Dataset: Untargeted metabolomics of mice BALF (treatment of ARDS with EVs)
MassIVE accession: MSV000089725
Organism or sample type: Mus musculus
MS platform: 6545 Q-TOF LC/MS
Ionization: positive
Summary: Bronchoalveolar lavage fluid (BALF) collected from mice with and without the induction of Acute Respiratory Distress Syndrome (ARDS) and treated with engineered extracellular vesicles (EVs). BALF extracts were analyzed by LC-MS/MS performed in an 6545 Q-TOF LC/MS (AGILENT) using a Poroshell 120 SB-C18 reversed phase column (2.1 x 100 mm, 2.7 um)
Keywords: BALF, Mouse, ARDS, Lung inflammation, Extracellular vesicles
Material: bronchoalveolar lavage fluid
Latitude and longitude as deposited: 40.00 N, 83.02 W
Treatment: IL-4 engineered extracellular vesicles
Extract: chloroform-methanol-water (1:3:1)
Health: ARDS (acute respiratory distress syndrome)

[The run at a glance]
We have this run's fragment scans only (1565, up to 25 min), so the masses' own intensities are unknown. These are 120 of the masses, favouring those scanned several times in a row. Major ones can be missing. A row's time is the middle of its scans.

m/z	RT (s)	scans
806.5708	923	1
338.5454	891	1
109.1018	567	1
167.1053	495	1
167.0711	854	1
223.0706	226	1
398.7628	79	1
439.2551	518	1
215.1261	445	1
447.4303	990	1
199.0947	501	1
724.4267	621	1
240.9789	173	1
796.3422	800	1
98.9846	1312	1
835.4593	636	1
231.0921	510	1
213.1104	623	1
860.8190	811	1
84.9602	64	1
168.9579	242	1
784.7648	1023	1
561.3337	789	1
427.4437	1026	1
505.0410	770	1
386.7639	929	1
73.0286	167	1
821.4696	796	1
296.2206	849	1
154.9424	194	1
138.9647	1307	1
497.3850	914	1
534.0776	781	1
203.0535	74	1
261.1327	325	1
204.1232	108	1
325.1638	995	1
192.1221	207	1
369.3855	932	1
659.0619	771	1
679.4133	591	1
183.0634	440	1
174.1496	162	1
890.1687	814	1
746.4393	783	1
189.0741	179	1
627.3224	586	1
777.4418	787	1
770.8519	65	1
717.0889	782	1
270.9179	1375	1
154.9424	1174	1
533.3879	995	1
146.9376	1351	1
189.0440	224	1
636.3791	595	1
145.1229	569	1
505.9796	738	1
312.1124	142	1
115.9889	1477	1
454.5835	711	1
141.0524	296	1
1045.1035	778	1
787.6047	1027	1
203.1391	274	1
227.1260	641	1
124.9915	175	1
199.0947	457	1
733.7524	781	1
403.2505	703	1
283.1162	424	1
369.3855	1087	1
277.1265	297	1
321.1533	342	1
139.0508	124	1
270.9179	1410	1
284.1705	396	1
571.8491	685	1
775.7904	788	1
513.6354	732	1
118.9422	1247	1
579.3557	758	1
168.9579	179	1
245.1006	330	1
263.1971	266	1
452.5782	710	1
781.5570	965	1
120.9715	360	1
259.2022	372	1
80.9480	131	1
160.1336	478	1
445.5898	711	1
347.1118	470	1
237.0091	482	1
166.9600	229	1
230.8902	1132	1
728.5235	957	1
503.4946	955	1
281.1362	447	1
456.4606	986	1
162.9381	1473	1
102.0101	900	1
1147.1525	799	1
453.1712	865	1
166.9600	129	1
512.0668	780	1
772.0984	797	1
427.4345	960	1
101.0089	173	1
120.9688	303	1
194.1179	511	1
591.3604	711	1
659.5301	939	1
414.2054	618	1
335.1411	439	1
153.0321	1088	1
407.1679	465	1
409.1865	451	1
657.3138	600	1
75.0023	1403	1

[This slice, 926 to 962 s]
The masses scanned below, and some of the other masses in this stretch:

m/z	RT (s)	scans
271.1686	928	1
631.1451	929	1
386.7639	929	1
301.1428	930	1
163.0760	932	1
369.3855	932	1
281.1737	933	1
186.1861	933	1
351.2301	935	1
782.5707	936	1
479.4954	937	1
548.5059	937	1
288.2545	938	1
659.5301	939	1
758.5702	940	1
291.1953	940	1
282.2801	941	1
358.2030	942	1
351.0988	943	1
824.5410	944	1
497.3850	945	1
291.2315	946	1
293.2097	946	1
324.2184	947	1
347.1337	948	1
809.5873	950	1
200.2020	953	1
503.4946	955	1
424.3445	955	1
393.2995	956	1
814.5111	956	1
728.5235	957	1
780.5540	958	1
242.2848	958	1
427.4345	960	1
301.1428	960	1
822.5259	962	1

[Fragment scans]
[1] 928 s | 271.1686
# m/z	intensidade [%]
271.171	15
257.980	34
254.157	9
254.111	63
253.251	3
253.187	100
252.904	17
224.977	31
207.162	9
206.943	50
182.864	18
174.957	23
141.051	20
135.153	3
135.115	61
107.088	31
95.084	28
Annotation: Tentative composition C16H24NaO2+. This ion alone may not settle the call. Much of the strong signal is not assigned to this ion.

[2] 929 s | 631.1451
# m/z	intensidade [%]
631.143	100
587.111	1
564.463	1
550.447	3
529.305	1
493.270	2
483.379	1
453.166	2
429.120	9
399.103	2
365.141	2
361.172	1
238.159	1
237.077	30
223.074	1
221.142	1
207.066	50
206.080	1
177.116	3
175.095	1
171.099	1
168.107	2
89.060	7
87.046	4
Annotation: Likely formula C31H28O13 ([M+Na]+, ion C31H28NaO13+). This ion alone may not settle the call.
Fragment ions:
89.060: C4H9O2+
207.066: C11H11O4+
237.077: C12H13O5+
429.120: C22H21O9+
631.143: C31H28NaO13+ precursor

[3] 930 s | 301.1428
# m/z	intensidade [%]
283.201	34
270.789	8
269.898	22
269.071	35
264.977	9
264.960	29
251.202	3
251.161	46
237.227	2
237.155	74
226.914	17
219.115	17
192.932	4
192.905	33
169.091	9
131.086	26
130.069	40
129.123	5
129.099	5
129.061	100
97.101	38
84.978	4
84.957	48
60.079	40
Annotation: Tentative composition C16H22NaO4+. A better scan would help confirm this. Much of the strong signal is not assigned to this ion.

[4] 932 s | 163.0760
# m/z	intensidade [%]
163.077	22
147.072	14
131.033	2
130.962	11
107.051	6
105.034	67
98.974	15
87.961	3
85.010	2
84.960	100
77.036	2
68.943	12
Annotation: Composition C10H11O2+; not identified further. Much of the strong signal is not assigned to this ion.

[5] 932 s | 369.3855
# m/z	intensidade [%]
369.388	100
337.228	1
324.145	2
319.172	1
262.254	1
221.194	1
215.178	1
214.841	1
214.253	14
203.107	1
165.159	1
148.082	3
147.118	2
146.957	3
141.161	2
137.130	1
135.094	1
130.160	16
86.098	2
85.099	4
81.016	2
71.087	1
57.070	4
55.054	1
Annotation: Unassigned.

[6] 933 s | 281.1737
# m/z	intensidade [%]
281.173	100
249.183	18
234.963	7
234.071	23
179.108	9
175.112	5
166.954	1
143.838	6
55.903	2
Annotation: Tentative composition C14H26NaO4+. A better scan would help confirm this.

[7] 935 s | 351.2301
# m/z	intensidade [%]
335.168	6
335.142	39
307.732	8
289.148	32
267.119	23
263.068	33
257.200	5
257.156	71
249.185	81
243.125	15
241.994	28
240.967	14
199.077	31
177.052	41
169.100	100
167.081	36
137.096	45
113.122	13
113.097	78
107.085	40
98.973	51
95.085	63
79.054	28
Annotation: Tentative composition C22H32NaO2+. This ion alone may not settle the call.

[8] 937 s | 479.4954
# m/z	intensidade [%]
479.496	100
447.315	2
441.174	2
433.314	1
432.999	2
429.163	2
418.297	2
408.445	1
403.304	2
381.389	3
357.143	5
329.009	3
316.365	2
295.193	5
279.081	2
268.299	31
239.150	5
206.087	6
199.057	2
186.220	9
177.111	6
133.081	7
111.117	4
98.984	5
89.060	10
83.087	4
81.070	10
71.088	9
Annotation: Tentative composition C31H63N2O+.

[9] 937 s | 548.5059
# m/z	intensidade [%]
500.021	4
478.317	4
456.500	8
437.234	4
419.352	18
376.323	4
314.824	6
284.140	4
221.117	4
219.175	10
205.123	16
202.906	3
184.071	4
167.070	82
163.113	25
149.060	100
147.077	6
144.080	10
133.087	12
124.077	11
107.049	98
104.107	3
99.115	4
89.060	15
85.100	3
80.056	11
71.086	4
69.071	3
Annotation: Likely Irganox 1076, CCCCCCCCCCCCCCCCCCOC(=O)CCc1cc(C(C)(C)C)c(O)c(C(C)(C)C)c1 or a close isomer (C35H62O3, [M+NH4]+).
Fragment ions:
107.049: C7H7O+
149.060: C9H9O2+
163.113: C11H15O+
167.070: C9H11O3+
205.123: C13H17O2+
219.175: C15H23O+
419.352: C27H47O3+
Possible structures for C35H62O3 [M+NH4]+ (probability):
Irganox 1076, CCCCCCCCCCCCCCCCCCOC(=O)CCc1cc(C(C)(C)C)c(O)c(C(C)(C)C)c1 35%
octadecyl 3-(2,3-ditert-butyl-4-hydroxyphenyl)propanoate, CCCCCCCCCCCCCCCCCCOC(=O)CCc1ccc(O)c(C(C)(C)C)c1C(C)(C)C 5%
something else 60%

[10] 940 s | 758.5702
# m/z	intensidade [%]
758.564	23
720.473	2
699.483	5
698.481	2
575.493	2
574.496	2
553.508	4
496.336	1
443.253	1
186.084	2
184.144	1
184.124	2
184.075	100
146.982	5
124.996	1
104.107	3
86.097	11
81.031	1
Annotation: Tentative composition C42H81NO8P+. This ion alone may not settle the call.

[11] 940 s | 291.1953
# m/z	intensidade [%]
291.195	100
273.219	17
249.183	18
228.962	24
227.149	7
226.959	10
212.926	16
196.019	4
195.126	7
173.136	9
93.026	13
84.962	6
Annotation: Tentative composition C16H28NaO3+. This ion alone may not settle the call.

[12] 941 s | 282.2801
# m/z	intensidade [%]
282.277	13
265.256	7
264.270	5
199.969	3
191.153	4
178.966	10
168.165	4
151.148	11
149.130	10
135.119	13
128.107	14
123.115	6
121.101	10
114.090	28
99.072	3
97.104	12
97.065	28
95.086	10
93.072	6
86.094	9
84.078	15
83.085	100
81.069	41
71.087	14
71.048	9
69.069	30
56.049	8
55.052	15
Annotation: Likely formula C18H35NO ([M+H]+, ion C18H36NO+).
Fragment ions:
69.069: C5H9+
71.048: C4H7O+
81.069: C6H9+
83.085: C6H11+
95.086: C7H11+
97.065: C6H9O+
121.101: C9H13+
128.107: C7H14NO+
151.148: C11H19+
264.270: C18H34N+ (H2O lost)
282.277: C18H36NO+ precursor

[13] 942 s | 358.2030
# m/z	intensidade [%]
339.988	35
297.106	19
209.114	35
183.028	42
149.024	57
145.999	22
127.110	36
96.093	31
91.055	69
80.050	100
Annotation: Tentative composition C21H28NO4+.
Fragment ions:
80.050: C5H6N+
91.055: C7H7+
149.024: C8H5O3+

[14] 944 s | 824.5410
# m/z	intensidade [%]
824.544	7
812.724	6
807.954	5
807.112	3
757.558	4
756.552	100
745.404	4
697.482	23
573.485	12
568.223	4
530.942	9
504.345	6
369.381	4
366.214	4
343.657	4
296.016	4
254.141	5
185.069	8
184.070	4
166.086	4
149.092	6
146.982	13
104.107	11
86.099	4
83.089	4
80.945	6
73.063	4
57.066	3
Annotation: No annotation.

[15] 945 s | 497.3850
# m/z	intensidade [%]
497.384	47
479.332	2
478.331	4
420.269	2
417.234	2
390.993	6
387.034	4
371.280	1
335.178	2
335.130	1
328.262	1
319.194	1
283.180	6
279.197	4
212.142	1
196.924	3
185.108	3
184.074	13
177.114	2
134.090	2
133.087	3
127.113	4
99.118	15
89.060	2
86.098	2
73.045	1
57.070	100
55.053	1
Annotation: Formula candidates: C29H53O6+, score 0.61. If right, neutral C29H52O6, [M+H]+. If C29H53O6+: peaks explained: 279.197 C17H27O3+, 99.118 C7H15+, 57.070 C4H9+.

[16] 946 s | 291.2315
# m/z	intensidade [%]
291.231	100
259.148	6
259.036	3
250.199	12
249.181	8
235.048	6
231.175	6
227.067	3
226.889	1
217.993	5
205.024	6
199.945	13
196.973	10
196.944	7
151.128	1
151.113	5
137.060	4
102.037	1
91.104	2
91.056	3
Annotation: Tentative composition C17H32NaO2+. This ion alone may not settle the call.

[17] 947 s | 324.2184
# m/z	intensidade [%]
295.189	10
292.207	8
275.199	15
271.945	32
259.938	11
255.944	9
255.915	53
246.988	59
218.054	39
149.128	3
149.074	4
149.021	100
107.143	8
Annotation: Tentative composition C18H30NO4+. A better scan would help confirm this. Much of the strong signal is not assigned to this ion.

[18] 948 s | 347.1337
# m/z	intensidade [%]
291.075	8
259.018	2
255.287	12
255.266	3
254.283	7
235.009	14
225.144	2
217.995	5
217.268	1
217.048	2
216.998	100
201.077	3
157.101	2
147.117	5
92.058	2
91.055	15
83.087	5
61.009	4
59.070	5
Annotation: Formula candidates: C15H23O9+, score 0.41.

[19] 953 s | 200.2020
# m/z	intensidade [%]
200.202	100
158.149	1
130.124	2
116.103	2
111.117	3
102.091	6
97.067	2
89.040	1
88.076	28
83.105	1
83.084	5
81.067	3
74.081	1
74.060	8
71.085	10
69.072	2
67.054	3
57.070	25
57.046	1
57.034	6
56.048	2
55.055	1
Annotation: Likely Dodecanamide, CCCCCCCCCCCC(N)=O or a close isomer (C12H25NO, [M+H]+).
Fragment ions:
57.034: C3H5O+
57.070: C4H9+
67.054: C5H7+
71.085: C5H11+
74.060: C3H8NO+
88.076: C4H10NO+
102.091: C5H12NO+ (C7H14 lost)
111.117: C8H15+ (C4H11NO lost)
130.124: C7H16NO+ (C5H10 lost)
200.202: C12H26NO+ precursor

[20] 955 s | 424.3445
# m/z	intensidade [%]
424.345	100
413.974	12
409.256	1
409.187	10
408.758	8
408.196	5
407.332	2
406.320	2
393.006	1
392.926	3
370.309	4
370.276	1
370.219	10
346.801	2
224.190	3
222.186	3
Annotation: Tentative composition C25H46NO4+. A better scan would help confirm this.

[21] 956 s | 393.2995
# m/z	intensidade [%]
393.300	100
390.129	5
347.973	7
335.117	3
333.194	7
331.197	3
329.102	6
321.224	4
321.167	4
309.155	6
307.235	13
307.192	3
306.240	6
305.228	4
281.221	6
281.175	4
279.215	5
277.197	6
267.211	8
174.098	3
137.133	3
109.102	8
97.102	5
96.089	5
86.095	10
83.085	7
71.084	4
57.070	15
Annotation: Not annotated.

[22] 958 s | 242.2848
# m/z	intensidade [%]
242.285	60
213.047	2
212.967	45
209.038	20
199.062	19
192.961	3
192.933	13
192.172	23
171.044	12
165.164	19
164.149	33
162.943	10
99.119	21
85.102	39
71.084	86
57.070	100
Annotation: Composition C16H36N+; not identified further.

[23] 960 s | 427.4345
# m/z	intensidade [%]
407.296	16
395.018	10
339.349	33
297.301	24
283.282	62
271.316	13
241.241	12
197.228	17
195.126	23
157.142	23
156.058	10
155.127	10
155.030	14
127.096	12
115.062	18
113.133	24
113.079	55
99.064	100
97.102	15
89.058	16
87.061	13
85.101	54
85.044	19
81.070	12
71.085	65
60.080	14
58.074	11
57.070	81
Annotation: Tentative composition C28H59S+. Much of the strong signal is not assigned to this ion.

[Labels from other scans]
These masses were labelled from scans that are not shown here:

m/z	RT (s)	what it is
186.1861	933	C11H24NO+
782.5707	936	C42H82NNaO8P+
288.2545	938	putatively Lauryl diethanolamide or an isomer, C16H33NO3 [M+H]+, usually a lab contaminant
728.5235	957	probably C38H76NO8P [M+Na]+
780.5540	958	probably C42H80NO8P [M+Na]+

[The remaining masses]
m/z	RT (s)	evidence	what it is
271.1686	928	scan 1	tentatively C16H24NaO2+ (the spectrum may be mixed)
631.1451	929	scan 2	probably C31H28O13 [M+Na]+
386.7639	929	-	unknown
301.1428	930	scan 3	tentatively C16H22NaO4+ (the spectrum may be mixed)
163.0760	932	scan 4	probably C10H11O2+ (the spectrum may be mixed)
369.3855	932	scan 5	unknown
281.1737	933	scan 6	tentatively C14H26NaO4+
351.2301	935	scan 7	tentatively C22H32NaO2+
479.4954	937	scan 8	tentatively C31H63N2O+
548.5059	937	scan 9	likely Irganox 1076 or an isomer, C35H62O3 [M+NH4]+, usually a lab contaminant
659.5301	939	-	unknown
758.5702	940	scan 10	tentatively C42H81NO8P+
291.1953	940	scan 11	tentatively C16H28NaO3+
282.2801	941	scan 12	probably C18H35NO [M+H]+
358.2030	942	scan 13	tentatively C21H28NO4+
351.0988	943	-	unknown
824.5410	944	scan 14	unknown
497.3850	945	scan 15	unknown
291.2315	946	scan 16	tentatively C17H32NaO2+
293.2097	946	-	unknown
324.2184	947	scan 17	tentatively C18H30NO4+ (the spectrum may be mixed)
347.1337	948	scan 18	unknown
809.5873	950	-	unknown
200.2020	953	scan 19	likely Dodecanamide or an isomer, C12H25NO [M+H]+, usually a lab contaminant
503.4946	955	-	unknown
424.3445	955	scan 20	tentatively C25H46NO4+
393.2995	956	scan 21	unknown
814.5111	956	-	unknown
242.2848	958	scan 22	probably C16H36N+
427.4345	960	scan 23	tentatively C28H59S+ (the spectrum may be mixed)
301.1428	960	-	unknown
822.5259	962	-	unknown